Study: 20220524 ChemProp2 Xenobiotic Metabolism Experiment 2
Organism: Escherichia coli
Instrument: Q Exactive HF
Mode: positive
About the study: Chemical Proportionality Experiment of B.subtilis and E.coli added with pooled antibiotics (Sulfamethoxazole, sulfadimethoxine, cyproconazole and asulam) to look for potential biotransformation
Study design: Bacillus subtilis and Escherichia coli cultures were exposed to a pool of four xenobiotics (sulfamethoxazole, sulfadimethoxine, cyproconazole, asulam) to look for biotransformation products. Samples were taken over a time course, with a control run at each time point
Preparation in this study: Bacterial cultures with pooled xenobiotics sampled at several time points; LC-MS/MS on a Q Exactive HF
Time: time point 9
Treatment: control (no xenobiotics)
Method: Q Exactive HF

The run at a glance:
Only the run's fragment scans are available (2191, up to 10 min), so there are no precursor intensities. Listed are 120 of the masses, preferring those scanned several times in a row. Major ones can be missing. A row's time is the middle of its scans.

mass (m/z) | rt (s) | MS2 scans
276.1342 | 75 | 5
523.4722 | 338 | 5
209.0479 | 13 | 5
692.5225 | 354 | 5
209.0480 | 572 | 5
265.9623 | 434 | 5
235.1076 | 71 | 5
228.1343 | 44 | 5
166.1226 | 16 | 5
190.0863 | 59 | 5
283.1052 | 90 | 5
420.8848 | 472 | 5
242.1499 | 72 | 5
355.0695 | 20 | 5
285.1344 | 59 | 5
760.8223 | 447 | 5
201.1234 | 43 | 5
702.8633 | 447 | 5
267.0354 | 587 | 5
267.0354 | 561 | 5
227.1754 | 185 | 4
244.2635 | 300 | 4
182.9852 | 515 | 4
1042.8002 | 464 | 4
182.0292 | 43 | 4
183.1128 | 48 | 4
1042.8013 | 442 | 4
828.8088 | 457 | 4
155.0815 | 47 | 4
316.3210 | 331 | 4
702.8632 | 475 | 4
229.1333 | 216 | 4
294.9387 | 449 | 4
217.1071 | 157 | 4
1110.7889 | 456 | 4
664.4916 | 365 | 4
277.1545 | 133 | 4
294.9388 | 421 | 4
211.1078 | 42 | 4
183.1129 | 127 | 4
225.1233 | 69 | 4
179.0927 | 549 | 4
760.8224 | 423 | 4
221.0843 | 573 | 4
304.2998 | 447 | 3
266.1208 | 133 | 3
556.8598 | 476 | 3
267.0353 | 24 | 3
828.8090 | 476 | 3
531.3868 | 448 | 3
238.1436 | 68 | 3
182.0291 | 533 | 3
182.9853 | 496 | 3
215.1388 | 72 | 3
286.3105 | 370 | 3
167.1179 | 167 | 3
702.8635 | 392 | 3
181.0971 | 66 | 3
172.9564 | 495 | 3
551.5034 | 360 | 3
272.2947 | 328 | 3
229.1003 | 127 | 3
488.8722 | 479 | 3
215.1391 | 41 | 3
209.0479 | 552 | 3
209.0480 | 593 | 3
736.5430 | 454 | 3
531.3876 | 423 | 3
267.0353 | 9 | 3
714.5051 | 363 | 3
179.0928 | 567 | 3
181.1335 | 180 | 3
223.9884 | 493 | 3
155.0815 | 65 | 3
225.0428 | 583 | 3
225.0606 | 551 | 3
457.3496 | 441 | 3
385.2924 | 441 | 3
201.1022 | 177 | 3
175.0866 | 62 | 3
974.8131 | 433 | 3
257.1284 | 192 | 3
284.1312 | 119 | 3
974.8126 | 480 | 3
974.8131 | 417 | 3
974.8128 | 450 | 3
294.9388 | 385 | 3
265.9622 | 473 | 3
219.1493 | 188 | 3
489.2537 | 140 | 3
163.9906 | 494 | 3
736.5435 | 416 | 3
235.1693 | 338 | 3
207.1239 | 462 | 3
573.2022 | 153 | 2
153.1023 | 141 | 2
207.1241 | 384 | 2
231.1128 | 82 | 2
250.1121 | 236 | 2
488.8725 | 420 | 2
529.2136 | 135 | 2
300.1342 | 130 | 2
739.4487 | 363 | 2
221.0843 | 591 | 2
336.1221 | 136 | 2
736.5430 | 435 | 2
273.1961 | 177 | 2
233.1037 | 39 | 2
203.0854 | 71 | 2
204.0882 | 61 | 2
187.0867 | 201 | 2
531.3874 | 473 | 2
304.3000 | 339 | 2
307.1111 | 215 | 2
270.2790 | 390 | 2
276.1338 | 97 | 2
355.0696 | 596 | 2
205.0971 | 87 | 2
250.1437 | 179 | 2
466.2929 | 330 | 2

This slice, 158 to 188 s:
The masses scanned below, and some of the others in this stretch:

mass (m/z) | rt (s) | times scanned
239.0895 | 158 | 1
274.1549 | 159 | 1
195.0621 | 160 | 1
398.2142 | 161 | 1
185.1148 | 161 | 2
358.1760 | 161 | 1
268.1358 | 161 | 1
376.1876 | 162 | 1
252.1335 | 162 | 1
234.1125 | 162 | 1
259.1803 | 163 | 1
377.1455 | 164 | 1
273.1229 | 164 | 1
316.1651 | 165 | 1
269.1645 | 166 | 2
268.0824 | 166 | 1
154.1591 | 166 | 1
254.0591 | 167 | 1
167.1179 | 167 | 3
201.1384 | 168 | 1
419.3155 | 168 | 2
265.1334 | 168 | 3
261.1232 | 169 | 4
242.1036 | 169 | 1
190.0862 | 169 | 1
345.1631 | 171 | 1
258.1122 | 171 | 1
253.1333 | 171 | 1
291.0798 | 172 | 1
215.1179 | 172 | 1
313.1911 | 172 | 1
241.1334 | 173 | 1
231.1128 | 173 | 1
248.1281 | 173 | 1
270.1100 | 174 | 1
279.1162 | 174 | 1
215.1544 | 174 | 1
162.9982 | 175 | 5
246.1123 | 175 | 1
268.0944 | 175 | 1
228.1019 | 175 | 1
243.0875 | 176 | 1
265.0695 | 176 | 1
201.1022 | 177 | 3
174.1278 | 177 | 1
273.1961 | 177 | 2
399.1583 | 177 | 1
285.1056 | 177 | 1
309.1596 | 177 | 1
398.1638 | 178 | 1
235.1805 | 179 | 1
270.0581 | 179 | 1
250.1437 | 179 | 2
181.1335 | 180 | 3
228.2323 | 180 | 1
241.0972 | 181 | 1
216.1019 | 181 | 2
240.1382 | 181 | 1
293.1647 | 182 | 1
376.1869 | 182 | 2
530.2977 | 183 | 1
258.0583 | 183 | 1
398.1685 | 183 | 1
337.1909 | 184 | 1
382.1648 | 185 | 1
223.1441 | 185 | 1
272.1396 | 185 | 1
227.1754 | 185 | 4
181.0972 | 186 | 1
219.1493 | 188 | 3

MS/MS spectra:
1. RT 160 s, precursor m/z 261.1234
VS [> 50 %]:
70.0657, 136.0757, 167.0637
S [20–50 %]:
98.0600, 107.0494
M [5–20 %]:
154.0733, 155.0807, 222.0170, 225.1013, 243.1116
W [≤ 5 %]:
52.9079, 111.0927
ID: [M+H]+ of C14H16N2O3; a weak lead is cyclo(tyrosyl-prolyl), O=C1NC(Cc2ccc(O)cc2)C(=O)N2CCCC12 or something close to it. Confidence 0.65.
Peak formulas, by exact mass:
70.0657 = C4H8N+ (C10H9NO3 lost)
98.0600 = C5H8NO+ (C9H9NO2 lost)
107.0494 = C7H7O+ (C7H10N2O2 lost)
111.0927 = C6H11N2+ (C8H6O3 lost)
136.0757 = C8H10NO+ (C6H7NO2 lost)
155.0807 = C7H11N2O2+ (C7H6O lost)

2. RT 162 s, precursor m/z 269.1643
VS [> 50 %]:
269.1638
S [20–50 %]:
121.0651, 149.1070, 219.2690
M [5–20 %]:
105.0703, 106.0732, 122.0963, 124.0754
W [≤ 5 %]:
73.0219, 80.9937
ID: Best ion formula, uncertain: C17H21N2O+. This scan alone may not settle the call. Confidence 0.84.
Peak formulas, by exact mass:
105.0703 = C8H9+ (C9H12N2O lost)
121.0651 = C8H9O+ (C9H12N2 lost)
122.0963 = C8H12N+ (C9H9NO lost)
124.0754 = C7H10NO+ (C10H11N lost)
149.1070 = C9H13N2+ (C8H8O lost)
269.1638 = C17H21N2O+ (precursor)

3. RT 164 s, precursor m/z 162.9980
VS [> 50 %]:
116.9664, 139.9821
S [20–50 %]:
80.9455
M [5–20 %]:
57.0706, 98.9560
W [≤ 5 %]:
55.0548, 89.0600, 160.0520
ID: Reads as inorganic or metal-containing ion. Confidence 0.80.

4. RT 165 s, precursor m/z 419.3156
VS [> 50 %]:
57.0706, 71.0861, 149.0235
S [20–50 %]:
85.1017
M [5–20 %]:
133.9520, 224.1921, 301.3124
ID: C26H43O4+; most likely C26H42O4 as [M+H]+. No structure assigned. Confidence 0.97. Likely class: Benzene and substituted derivatives.
Peak formulas, by exact mass:
57.0706 = C4H9+
71.0861 = C5H11+
85.1017 = C6H13+
149.0235 = C8H5O3+

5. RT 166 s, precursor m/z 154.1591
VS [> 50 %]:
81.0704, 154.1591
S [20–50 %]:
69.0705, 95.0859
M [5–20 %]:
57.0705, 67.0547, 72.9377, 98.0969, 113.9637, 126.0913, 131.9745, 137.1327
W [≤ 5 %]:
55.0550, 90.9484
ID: The ion is C10H20N+. Confidence 1.00.
Peak formulas, by exact mass:
55.0550 = C4H7+ (C6H13N lost)
57.0705 = C4H9+ (C6H11N lost)
67.0547 = C5H7+ (C5H13N lost)
69.0705 = C5H9+ (C5H11N lost)
81.0704 = C6H9+ (C4H11N lost)
95.0859 = C7H11+ (C3H9N lost)
98.0969 = C6H12N+ (C4H8 lost)
137.1327 = C10H17+ (NH3 lost)
154.1591 = C10H20N+ (precursor)

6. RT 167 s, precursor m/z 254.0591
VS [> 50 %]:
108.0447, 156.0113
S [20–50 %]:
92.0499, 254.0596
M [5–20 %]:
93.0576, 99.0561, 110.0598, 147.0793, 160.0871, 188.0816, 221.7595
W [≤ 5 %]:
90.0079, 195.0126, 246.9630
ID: C10H12N3O3S+; most likely C10H11N3O3S as [M+H]+. No structure assigned. Confidence 0.99. Likely class: Benzene and substituted derivatives.
Peak formulas, by exact mass:
92.0499 = C6H6N+ (C4H6N2O3S lost)
93.0576 = C6H7N+•
99.0561 = C4H7N2O+ (C6H5NO2S lost)
108.0447 = C6H6NO+ (C4H6N2O2S lost)
110.0598 = C6H8NO+ (C4H4N2O2S lost)
147.0793 = C8H9N3+•
156.0113 = C6H6NO2S+ (C4H6N2O lost)
160.0871 = C9H10N3+ (CH2O3S lost)
188.0816 = C10H10N3O+ (H2O2S lost)
254.0596 = C10H12N3O3S+ (precursor)

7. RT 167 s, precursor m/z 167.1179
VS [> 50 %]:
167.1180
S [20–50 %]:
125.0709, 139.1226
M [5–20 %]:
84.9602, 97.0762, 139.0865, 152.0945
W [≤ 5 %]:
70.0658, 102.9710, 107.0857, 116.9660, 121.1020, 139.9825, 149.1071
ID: C9H15N2O+; most likely C9H14N2O as [M+H]+. No structure assigned. Confidence 0.84.
Peak formulas, by exact mass:
70.0658 = C4H8N+ (C5H7NO lost)
97.0762 = C5H9N2+ (C4H6O lost)
107.0857 = C8H11+ (CH4N2O lost)
125.0709 = C6H9N2O+ (C3H6 lost)
139.0865 = C7H11N2O+ (C2H4 lost)
139.1226 = C8H15N2+ (CO lost)
149.1071 = C9H13N2+ (H2O lost)
152.0945 = C8H12N2O+•
167.1180 = C9H15N2O+ (precursor)
Structure candidates for C9H14N2O [M+H]+, most likely first:
6-ethyl-3-propan-2-yl-1H-pyrazin-2-one, CCc1cnc(C(C)C)c(=O)[nH]1 0.31
5,6-dimethyl-3-propan-2-yl-1H-pyrazin-2-one, Cc1nc(C(C)C)c(=O)[nH]c1C 0.07
something else 0.62

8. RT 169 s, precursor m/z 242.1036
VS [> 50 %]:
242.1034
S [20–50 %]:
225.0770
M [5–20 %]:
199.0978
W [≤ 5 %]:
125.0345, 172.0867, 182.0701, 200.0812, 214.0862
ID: C12H12N5O+; most likely C12H11N5O as [M+H]+. No structure assigned. Confidence 1.00.
Peak formulas, by exact mass:
199.0978 = C11H11N4+ (HNCO lost)
200.0812 = C11H10N3O+ (CH2N2 lost)
225.0770 = C12H9N4O+ (NH3 lost)
242.1034 = C12H12N5O+ (precursor)
Structure candidates for C12H11N5O [M+H]+, most likely first:
Peldesine, Nc1nc(=O)c2[nH]cc(Cc3cccnc3)c2[nH]1 0.22
something else 0.78

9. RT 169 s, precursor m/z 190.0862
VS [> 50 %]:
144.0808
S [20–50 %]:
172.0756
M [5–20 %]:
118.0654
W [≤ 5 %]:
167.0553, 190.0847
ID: [M+H]+ of C11H11NO2; best candidate, uncertain: 2-hydroxy-1-(1H-indol-3-yl)propan-1-one, CC(O)C(=O)c1c[nH]c2ccccc12. Confidence 0.51.
Peak formulas, by exact mass:
118.0654 = C8H8N+ (C3H4O2 lost)
144.0808 = C10H10N+ (CH2O2 lost)
172.0756 = C11H10NO+ (H2O lost)
190.0847 = C11H12NO2+ (precursor)
Structure candidates for C11H11NO2 [M+H]+, most likely first:
2-hydroxy-1-(1H-indol-3-yl)propan-1-one, CC(O)C(=O)c1c[nH]c2ccccc12 0.51
something else 0.49

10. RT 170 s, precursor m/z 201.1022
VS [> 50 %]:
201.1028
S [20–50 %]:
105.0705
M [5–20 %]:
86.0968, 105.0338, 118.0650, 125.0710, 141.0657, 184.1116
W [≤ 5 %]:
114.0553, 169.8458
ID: C12H13N2O+; most likely C12H12N2O as [M+H]+. No structure assigned. Confidence 0.89.
Peak formulas, by exact mass:
105.0338 = C7H5O+ (C5H8N2 lost)
105.0705 = C8H9+ (C4H4N2O lost)
118.0650 = C8H8N+ (C4H5NO lost)
125.0710 = C6H9N2O+ (C6H4 lost)
201.1028 = C12H13N2O+ (precursor)

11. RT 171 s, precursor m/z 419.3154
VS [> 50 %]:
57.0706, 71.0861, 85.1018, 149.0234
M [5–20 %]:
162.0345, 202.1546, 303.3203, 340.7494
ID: C26H43O4+; most likely C26H42O4 as [M+H]+. No structure assigned. Confidence 0.97.
Peak formulas, by exact mass:
57.0706 = C4H9+
71.0861 = C5H11+
85.1018 = C6H13+
149.0234 = C8H5O3+

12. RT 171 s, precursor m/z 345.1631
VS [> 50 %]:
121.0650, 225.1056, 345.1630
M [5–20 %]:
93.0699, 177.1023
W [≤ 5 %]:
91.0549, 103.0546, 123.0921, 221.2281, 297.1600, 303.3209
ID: The ion is C19H25N2O2S+. Confidence 0.99.
Peak formulas, by exact mass:
93.0699 = C7H9+
121.0650 = C8H9O+
177.1023 = C10H13N2O+ (C9H12OS lost)
225.1056 = C11H17N2OS+ (C8H8O lost)
345.1630 = C19H25N2O2S+ (precursor)

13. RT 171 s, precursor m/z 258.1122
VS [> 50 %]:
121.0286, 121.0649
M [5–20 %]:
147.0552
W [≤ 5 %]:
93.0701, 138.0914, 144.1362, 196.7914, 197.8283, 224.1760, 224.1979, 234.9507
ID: The ion is C15H16NO3+. Confidence 1.00.
Peak formulas, by exact mass:
121.0286 = C7H5O2+ (C8H11NO lost)
121.0649 = C8H9O+ (C7H7NO2 lost)
138.0914 = C8H12NO+ (C7H4O2 lost)

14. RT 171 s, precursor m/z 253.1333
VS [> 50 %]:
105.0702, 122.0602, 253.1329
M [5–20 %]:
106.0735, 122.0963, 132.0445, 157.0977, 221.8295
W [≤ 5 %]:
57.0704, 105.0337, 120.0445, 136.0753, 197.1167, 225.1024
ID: C16H17N2O+; most likely C16H16N2O as [M+H]+. No structure assigned. Confidence 0.71.
Peak formulas, by exact mass:
105.0337 = C7H5O+ (C9H12N2 lost)
105.0702 = C8H9+ (C8H8N2O lost)
120.0445 = C7H6NO+ (C9H11N lost)
122.0602 = C7H8NO+ (C9H9N lost)
122.0963 = C8H12N+ (C8H5NO lost)
132.0445 = C8H6NO+ (C8H11N lost)
225.1024 = C14H13N2O+ (C2H4 lost)
253.1329 = C16H17N2O+ (precursor)

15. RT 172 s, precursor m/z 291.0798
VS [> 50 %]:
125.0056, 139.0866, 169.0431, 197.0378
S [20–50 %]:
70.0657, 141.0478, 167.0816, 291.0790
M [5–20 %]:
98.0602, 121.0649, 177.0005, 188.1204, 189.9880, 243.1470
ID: C14H15N2O3S+; most likely C14H14N2O3S as [M+H]+. No structure assigned. Confidence 0.77.
Peak formulas, by exact mass:
70.0657 = C4H8N+
98.0602 = C5H8NO+ (C9H7NO2S lost)
121.0649 = C8H9O+ (C6H6N2O2S lost)
125.0056 = C6H5OS+ (C8H10N2O2 lost)
139.0866 = C7H11N2O+ (C7H4O2S lost)
141.0478 = C6H9N2S+ (C8H6O3 lost)
167.0816 = C8H11N2O2+ (C6H4OS lost)
169.0431 = C7H9N2OS+ (C7H6O2 lost)
177.0005 = C9H5O2S+ (C5H10N2O lost)
197.0378 = C8H9N2O2S+ (C6H6O lost)
291.0790 = C14H15N2O3S+ (precursor)

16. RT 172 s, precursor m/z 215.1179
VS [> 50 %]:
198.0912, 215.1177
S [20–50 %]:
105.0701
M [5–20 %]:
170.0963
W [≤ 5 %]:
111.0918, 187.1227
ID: The ion is C13H15N2O+. Confidence 0.99.
Peak formulas, by exact mass:
105.0701 = C8H9+ (C5H6N2O lost)
170.0963 = C12H12N+ (CH3NO lost)
187.1227 = C12H15N2+ (CO lost)
198.0912 = C13H12NO+ (NH3 lost)
215.1177 = C13H15N2O+ (precursor)

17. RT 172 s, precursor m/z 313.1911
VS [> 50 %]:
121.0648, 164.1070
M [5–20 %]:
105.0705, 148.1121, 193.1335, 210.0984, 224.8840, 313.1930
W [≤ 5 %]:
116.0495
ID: The ion is C19H25N2O2+. Confidence 1.00. Likely class: Carboxylic acids and derivatives.
Peak formulas, by exact mass:
105.0705 = C8H9+
116.0495 = C8H6N+ (C11H19NO2 lost)
121.0648 = C8H9O+ (C11H16N2O lost)
148.1121 = C10H14N+ (C9H11NO2 lost)
164.1070 = C10H14NO+ (C9H11NO lost)
193.1335 = C11H17N2O+ (C8H8O lost)
313.1930 = C19H25N2O2+ (precursor)

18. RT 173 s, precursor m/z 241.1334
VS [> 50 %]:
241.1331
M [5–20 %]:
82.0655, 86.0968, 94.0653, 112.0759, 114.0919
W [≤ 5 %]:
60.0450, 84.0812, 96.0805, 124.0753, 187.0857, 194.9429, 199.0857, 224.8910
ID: The ion is C15H17N2O+. Confidence 0.95.
Peak formulas, by exact mass:
60.0450 = C2H6NO+ (C13H11N lost)
82.0655 = C5H8N+ (C10H9NO lost)
84.0812 = C5H10N+ (C10H7NO lost)
86.0968 = C5H12N+ (C10H5NO lost)
94.0653 = C6H8N+ (C9H9NO lost)
96.0805 = C6H10N+ (C9H7NO lost)
112.0759 = C6H10NO+ (C9H7N lost)
114.0919 = C6H12NO+ (C9H5N lost)
124.0753 = C7H10NO+ (C8H7N lost)
241.1331 = C15H17N2O+ (precursor)

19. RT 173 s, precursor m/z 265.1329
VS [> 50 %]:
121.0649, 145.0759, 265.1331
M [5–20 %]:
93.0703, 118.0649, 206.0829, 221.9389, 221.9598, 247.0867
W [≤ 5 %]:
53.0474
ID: C17H17N2O+; most likely C17H16N2O as [M+H]+. No structure assigned. Confidence 0.88.
Peak formulas, by exact mass:
93.0703 = C7H9+ (C10H8N2O lost)
118.0649 = C8H8N+ (C9H9NO lost)
121.0649 = C8H9O+ (C9H8N2 lost)
145.0759 = C9H9N2+ (C8H8O lost)
265.1331 = C17H17N2O+ (precursor)
Structure candidates for C17H16N2O [M+H]+, most likely first:
Oc1ccc(CCN=Cc2c[nH]c3ccccc23)cc1 (in silico) 0.13
something else 0.87

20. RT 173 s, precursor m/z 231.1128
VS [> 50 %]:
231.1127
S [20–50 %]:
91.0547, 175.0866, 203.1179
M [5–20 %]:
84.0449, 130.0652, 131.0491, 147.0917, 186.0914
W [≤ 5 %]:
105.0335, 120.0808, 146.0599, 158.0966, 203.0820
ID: The ion is C13H15N2O2+. Confidence 0.99.
Peak formulas, by exact mass:
84.0449 = C4H6NO+ (C9H9NO lost)
91.0547 = C7H7+ (C6H8N2O2 lost)
105.0335 = C7H5O+ (C6H10N2O lost)
120.0808 = C8H10N+ (C5H5NO2 lost)
130.0652 = C9H8N+ (C4H7NO2 lost)
131.0491 = C9H7O+ (C4H8N2O lost)
146.0599 = C9H8NO+ (C4H7NO lost)
147.0917 = C9H11N2+ (C4H4O2 lost)
158.0966 = C11H12N+ (C2H3NO2 lost)
175.0866 = C10H11N2O+ (C3H4O lost)
186.0914 = C12H12NO+ (CH3NO lost)
203.0820 = C11H11N2O2+ (C2H4 lost)
203.1179 = C12H15N2O+ (CO lost)
231.1127 = C13H15N2O2+ (precursor)

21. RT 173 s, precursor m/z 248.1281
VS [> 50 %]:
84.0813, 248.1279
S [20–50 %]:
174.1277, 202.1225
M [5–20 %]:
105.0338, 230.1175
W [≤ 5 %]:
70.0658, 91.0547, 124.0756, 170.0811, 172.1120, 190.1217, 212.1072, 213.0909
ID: C14H18NO3+; most likely C14H17NO3 as [M+H]+. No structure assigned. Confidence 0.95.
Peak formulas, by exact mass:
70.0658 = C4H8N+ (C10H10O3 lost)
84.0813 = C5H10N+ (C9H8O3 lost)
91.0547 = C7H7+ (C7H11NO3 lost)
105.0338 = C7H5O+ (C7H13NO2 lost)
124.0756 = C7H10NO+ (C7H8O2 lost)
170.0811 = C8H12NO3+ (C6H6 lost)
172.1120 = C12H14N+ (C2H4O3 lost)
174.1277 = C12H16N+ (C2H2O3 lost)
202.1225 = C13H16NO+ (CH2O2 lost)
212.1072 = C14H14NO+ (2 H2O lost)
213.0909 = C14H13O2+ (H2O + NH3 lost)
230.1175 = C14H16NO2+ (H2O lost)
248.1279 = C14H18NO3+ (precursor)

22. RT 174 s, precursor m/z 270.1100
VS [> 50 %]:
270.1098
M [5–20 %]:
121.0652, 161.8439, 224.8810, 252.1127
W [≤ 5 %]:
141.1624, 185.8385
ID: Appears at about the same time as scan 21, and together they fit one molecule, C14H17NO3, as [M+H]+ there and [M+Na]+ here. So this ion is probably C14H17NNaO3+.

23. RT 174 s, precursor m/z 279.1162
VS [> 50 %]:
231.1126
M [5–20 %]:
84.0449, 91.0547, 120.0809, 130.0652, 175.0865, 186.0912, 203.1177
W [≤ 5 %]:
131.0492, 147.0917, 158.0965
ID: C14H19N2O2S+; most likely C14H18N2O2S as [M+H]+. No structure assigned. Confidence 1.00.
Peak formulas, by exact mass:
84.0449 = C4H6NO+ (C10H13NOS lost)
91.0547 = C7H7+ (C7H12N2O2S lost)
120.0809 = C8H10N+ (C6H9NO2S lost)
130.0652 = C9H8N+ (C5H11NO2S lost)
175.0865 = C10H11N2O+ (C4H8OS lost)
186.0912 = C12H12NO+ (C2H7NOS lost)
203.1177 = C12H15N2O+ (C2H4OS lost)
231.1126 = C13H15N2O2+ (CH4S lost)
Structure candidates for C14H18N2O2S [M+H]+, most likely first:
3-benzyl-6-(2-methylsulfanylethyl)piperazine-2,5-dione, CSCCC1NC(=O)C(Cc2ccccc2)NC1=O (in silico) 0.21
something else 0.79

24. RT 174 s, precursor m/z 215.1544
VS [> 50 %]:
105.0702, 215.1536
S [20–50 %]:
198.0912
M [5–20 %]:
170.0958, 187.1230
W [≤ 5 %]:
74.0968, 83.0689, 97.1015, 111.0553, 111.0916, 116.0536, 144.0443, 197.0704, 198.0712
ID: The ion is C14H19N2+. Confidence 0.97.
Peak formulas, by exact mass:
74.0968 = C4H12N+ (C10H7N lost)
105.0702 = C8H9+ (C6H10N2 lost)
111.0916 = C6H11N2+ (C8H8 lost)
170.0958 = C12H12N+ (C2H7N lost)
187.1230 = C12H15N2+ (C2H4 lost)
215.1536 = C14H19N2+ (precursor)

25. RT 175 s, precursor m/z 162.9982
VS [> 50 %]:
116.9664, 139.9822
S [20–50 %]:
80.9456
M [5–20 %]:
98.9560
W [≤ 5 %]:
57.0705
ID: Reads as inorganic or metal-containing ion. Confidence 0.80.

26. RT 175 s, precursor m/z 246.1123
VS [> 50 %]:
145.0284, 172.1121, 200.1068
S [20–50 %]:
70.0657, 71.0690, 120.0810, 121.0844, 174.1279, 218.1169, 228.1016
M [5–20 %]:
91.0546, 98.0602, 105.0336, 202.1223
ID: The ion is C14H16NO3+. Confidence 1.00.
Peak formulas, by exact mass:
70.0657 = C4H8N+ (C10H8O3 lost)
91.0546 = C7H7+ (C7H9NO3 lost)
98.0602 = C5H8NO+ (C9H8O2 lost)
105.0336 = C7H5O+ (C7H11NO2 lost)
120.0810 = C8H10N+ (C6H6O3 lost)
145.0284 = C9H5O2+ (C5H11NO lost)
172.1121 = C12H14N+ (C2H2O3 lost)
174.1279 = C12H16N+ (C2O3 lost)
200.1068 = C13H14NO+ (CH2O2 lost)
202.1223 = C13H16NO+ (CO2 lost)
218.1169 = C13H16NO2+ (CO lost)
228.1016 = C14H14NO2+ (H2O lost)

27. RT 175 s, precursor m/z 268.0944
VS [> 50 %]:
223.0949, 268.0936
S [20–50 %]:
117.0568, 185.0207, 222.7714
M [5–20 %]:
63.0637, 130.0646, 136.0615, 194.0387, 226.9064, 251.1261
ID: The ion is C14H15NNaO3+. Another ion of the same compound would help confirm this.

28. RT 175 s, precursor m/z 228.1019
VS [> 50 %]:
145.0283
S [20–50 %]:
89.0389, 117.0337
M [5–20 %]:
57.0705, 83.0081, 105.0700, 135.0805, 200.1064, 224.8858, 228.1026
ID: The ion is C14H14NO2+. Confidence 1.00.
Peak formulas, by exact mass:
57.0705 = C4H9+ (C10H5NO2 lost)
89.0389 = C7H5+ (C7H9NO2 lost)
105.0700 = C8H9+ (C6H5NO2 lost)
117.0337 = C8H5O+ (C6H9NO lost)
135.0805 = C9H11O+ (C5H3NO lost)
145.0283 = C9H5O2+ (C5H9N lost)
200.1064 = C13H14NO+ (CO lost)
228.1026 = C14H14NO2+ (precursor)

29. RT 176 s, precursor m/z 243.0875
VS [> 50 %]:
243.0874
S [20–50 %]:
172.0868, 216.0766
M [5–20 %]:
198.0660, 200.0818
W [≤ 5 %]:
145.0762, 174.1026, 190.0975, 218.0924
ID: [M+H]+ of lumichrome (C12H10N4O2); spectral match. Cc1cc2nc3[nH]c(=O)[nH]c(=O)c3nc2cc1C A positional isomer or stereoisomer could give the same spectrum.
Peak formulas, by exact mass:
172.0868 = C10H10N3+ (C2HNO2 lost)
198.0660 = C11H8N3O+ (CH3NO lost)
200.0818 = C11H10N3O+ (HNCO lost)
216.0766 = C11H10N3O2+ (HCN lost)
243.0874 = C12H11N4O2+ (precursor)

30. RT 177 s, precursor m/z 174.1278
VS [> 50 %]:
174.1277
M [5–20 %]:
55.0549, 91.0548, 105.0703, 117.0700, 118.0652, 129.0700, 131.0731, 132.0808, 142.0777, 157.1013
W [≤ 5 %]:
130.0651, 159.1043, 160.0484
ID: The ion is C12H16N+. Confidence 1.00.
Peak formulas, by exact mass:
55.0549 = C4H7+ (C8H9N lost)
91.0548 = C7H7+ (C5H9N lost)
105.0703 = C8H9+ (C4H7N lost)
117.0700 = C9H9+ (C3H7N lost)
118.0652 = C8H8N+ (C4H8 lost)
129.0700 = C10H9+ (C2H7N lost)
130.0651 = C9H8N+ (C3H8 lost)
131.0731 = C9H9N+•
132.0808 = C9H10N+ (C3H6 lost)
142.0777 = C11H10+•
157.1013 = C12H13+ (NH3 lost)
159.1043 = C11H13N+•
174.1277 = C12H16N+ (precursor)

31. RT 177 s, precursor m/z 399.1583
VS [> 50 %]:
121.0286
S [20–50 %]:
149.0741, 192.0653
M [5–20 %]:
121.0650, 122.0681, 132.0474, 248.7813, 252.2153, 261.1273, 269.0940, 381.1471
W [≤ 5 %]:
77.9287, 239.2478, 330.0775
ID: C18H27N2O6S+; most likely C18H26N2O6S as [M+H]+. No structure assigned. Confidence 0.97.
Peak formulas, by exact mass:
121.0286 = C7H5O2+
121.0650 = C8H9O+
132.0474 = C5H10NOS+
149.0741 = C5H13N2OS+
192.0653 = C10H10NO3+
261.1273 = C11H21N2O3S+ (C7H6O3 lost)
381.1471 = C18H25N2O5S+ (H2O lost)
Structure candidates for C18H26N2O6S [M+H]+, most likely first:
CC(C)(CO)C(O)C(=O)NCCC(=O)NCCSC(=O)c1ccc(O)cc1 (in silico) 0.10
CC(C)(CO)C(O)C(=O)NCCC(=O)NCCSC(=O)c1ccccc1O (in silico) 0.06
something else 0.84

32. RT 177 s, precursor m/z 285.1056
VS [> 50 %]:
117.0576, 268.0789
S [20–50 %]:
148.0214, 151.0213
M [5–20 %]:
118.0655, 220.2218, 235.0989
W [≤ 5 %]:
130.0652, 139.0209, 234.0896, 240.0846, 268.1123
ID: C16H17N2OS+; most likely C16H16N2OS as [M+H]+. No structure assigned. Confidence 0.91.
Peak formulas, by exact mass:
117.0576 = C8H7N+•
118.0655 = C8H8N+ (C8H9NOS lost)
148.0214 = C8H6NS+ (C8H11NO lost)
151.0213 = C8H7OS+ (C8H10N2 lost)
235.0989 = C16H13NO+•
268.0789 = C16H14NOS+ (NH3 lost)

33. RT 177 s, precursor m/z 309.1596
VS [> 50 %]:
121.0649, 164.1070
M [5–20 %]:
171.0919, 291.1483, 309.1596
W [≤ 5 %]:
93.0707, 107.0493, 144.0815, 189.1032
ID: C19H21N2O2+; most likely C19H20N2O2 as [M+H]+. No structure assigned. Confidence 0.95.
Peak formulas, by exact mass:
121.0649 = C8H9O+ (C11H12N2O lost)
164.1070 = C10H14NO+ (C9H7NO lost)
171.0919 = C11H11N2+ (C8H10O2 lost)
189.1032 = C11H13N2O+ (C8H8O lost)
309.1596 = C19H21N2O2+ (precursor)

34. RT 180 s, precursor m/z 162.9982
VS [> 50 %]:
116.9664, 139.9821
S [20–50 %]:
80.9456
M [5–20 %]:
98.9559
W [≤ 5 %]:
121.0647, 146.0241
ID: Reads as inorganic or metal-containing ion. Confidence 0.80.

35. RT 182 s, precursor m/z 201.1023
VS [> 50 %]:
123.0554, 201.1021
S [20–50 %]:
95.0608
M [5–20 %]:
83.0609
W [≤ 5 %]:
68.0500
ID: C12H13N2O+; most likely C12H12N2O as [M+H]+. No structure assigned. Confidence 0.97.
Peak formulas, by exact mass:
83.0609 = C4H7N2+ (C8H6O lost)
95.0608 = C5H7N2+ (C7H6O lost)
123.0554 = C6H7N2O+ (C6H6 lost)
201.1021 = C12H13N2O+ (precursor)
Structure candidates for C12H12N2O [M+H]+, most likely first:
3-benzyl-5-methyl-1H-pyrazin-2-one, Cc1c[nH]c(=O)c(Cc2ccccc2)n1 0.19
Cc1cnc(Cc2ccccc2)c(=O)[nH]1 (in silico) 0.04
something else 0.77

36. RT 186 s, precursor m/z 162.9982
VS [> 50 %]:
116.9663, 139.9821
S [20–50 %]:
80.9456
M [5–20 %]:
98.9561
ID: Reads as inorganic or metal-containing ion. Confidence 0.80.

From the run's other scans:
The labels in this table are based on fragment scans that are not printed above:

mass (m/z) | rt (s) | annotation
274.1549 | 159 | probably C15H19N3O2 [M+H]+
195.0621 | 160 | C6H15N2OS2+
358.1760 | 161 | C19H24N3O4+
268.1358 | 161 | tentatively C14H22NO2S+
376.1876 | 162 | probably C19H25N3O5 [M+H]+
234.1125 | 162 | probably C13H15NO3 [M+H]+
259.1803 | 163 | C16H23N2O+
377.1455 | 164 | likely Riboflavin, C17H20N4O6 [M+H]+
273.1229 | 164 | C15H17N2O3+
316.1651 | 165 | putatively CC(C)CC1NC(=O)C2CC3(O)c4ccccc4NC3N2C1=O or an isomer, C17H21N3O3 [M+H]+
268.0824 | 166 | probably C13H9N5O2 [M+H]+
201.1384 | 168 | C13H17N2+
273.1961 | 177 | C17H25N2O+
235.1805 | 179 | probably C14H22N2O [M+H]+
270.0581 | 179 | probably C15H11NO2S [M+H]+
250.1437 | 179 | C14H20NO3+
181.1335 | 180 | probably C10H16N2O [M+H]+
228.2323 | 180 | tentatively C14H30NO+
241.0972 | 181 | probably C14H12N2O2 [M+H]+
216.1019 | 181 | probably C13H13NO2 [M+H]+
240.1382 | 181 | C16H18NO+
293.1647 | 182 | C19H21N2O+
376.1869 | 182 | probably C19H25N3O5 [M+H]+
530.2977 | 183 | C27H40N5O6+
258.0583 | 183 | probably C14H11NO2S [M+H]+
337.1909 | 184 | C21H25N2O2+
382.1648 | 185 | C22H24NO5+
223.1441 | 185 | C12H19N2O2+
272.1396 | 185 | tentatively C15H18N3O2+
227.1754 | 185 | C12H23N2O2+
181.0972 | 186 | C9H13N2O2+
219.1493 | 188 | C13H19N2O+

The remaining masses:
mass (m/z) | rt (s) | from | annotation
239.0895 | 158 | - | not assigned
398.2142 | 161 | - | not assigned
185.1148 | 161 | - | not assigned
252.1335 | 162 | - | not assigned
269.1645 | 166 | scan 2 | tentatively C17H21N2O+
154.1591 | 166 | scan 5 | C10H20N+
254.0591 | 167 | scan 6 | probably C10H11N3O3S [M+H]+
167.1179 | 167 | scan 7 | probably C9H14N2O [M+H]+
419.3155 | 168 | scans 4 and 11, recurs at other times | probably C26H42O4 [M+H]+ (perhaps background, or a peak's tail)
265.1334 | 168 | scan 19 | probably C17H16N2O [M+H]+
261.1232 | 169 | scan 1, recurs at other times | tentatively cyclo(tyrosyl-prolyl) or an isomer, C14H16N2O3 [M+H]+ (perhaps background, or a peak's tail)
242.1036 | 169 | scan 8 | probably C12H11N5O [M+H]+
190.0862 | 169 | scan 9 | tentatively 2-hydroxy-1-(1H-indol-3-yl)propan-1-one, C11H11NO2 [M+H]+
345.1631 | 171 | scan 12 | C19H25N2O2S+
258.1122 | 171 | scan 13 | C15H16NO3+
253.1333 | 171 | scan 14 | probably C16H16N2O [M+H]+
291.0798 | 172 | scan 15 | probably C14H14N2O3S [M+H]+
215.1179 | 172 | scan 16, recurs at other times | C13H15N2O+ (perhaps background, or a peak's tail)
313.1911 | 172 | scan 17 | C19H25N2O2+
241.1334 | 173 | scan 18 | C15H17N2O+
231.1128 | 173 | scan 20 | C13H15N2O2+
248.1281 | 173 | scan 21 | probably C14H17NO3 [M+H]+
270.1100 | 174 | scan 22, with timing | probably [M+Na]+ of the molecule that gives 248.1281 (C14H17NO3)
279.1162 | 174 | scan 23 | probably C14H18N2O2S [M+H]+
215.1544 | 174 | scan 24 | C14H19N2+
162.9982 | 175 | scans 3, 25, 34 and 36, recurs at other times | probably an inorganic or metal-containing ion (perhaps background, or a peak's tail)
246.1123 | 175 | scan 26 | C14H16NO3+
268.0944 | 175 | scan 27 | probably C14H15NNaO3+
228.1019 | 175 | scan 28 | C14H14NO2+
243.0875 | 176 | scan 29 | putatively lumichrome, C12H10N4O2 [M+H]+
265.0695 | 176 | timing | probably [M+Na]+ of the molecule that gives 243.0875 (putatively lumichrome)
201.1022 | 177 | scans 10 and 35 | probably C12H12N2O [M+H]+
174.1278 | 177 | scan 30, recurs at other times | C12H16N+ (perhaps background, or a peak's tail)
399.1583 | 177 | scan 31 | probably C18H26N2O6S [M+H]+
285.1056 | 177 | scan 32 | probably C16H16N2OS [M+H]+
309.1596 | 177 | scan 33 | probably C19H20N2O2 [M+H]+
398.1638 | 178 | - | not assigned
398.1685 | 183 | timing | probably [M+Na]+ of the molecule that gives 376.1869 (C19H25N3O5)

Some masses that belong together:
- At 173 s, 2 masses probably come from one molecule, C14H17NO3: 248.1281 [M+H]+ and 270.1100 [M+Na]+.
- At 176 s, 2 masses probably come from one molecule, putatively lumichrome (C12H10N4O2): 243.0875 [M+H]+ and 265.0695 [M+Na]+.
- At 182 s, 2 masses probably come from one molecule, C19H25N3O5: 376.1869 [M+H]+ and 398.1685 [M+Na]+.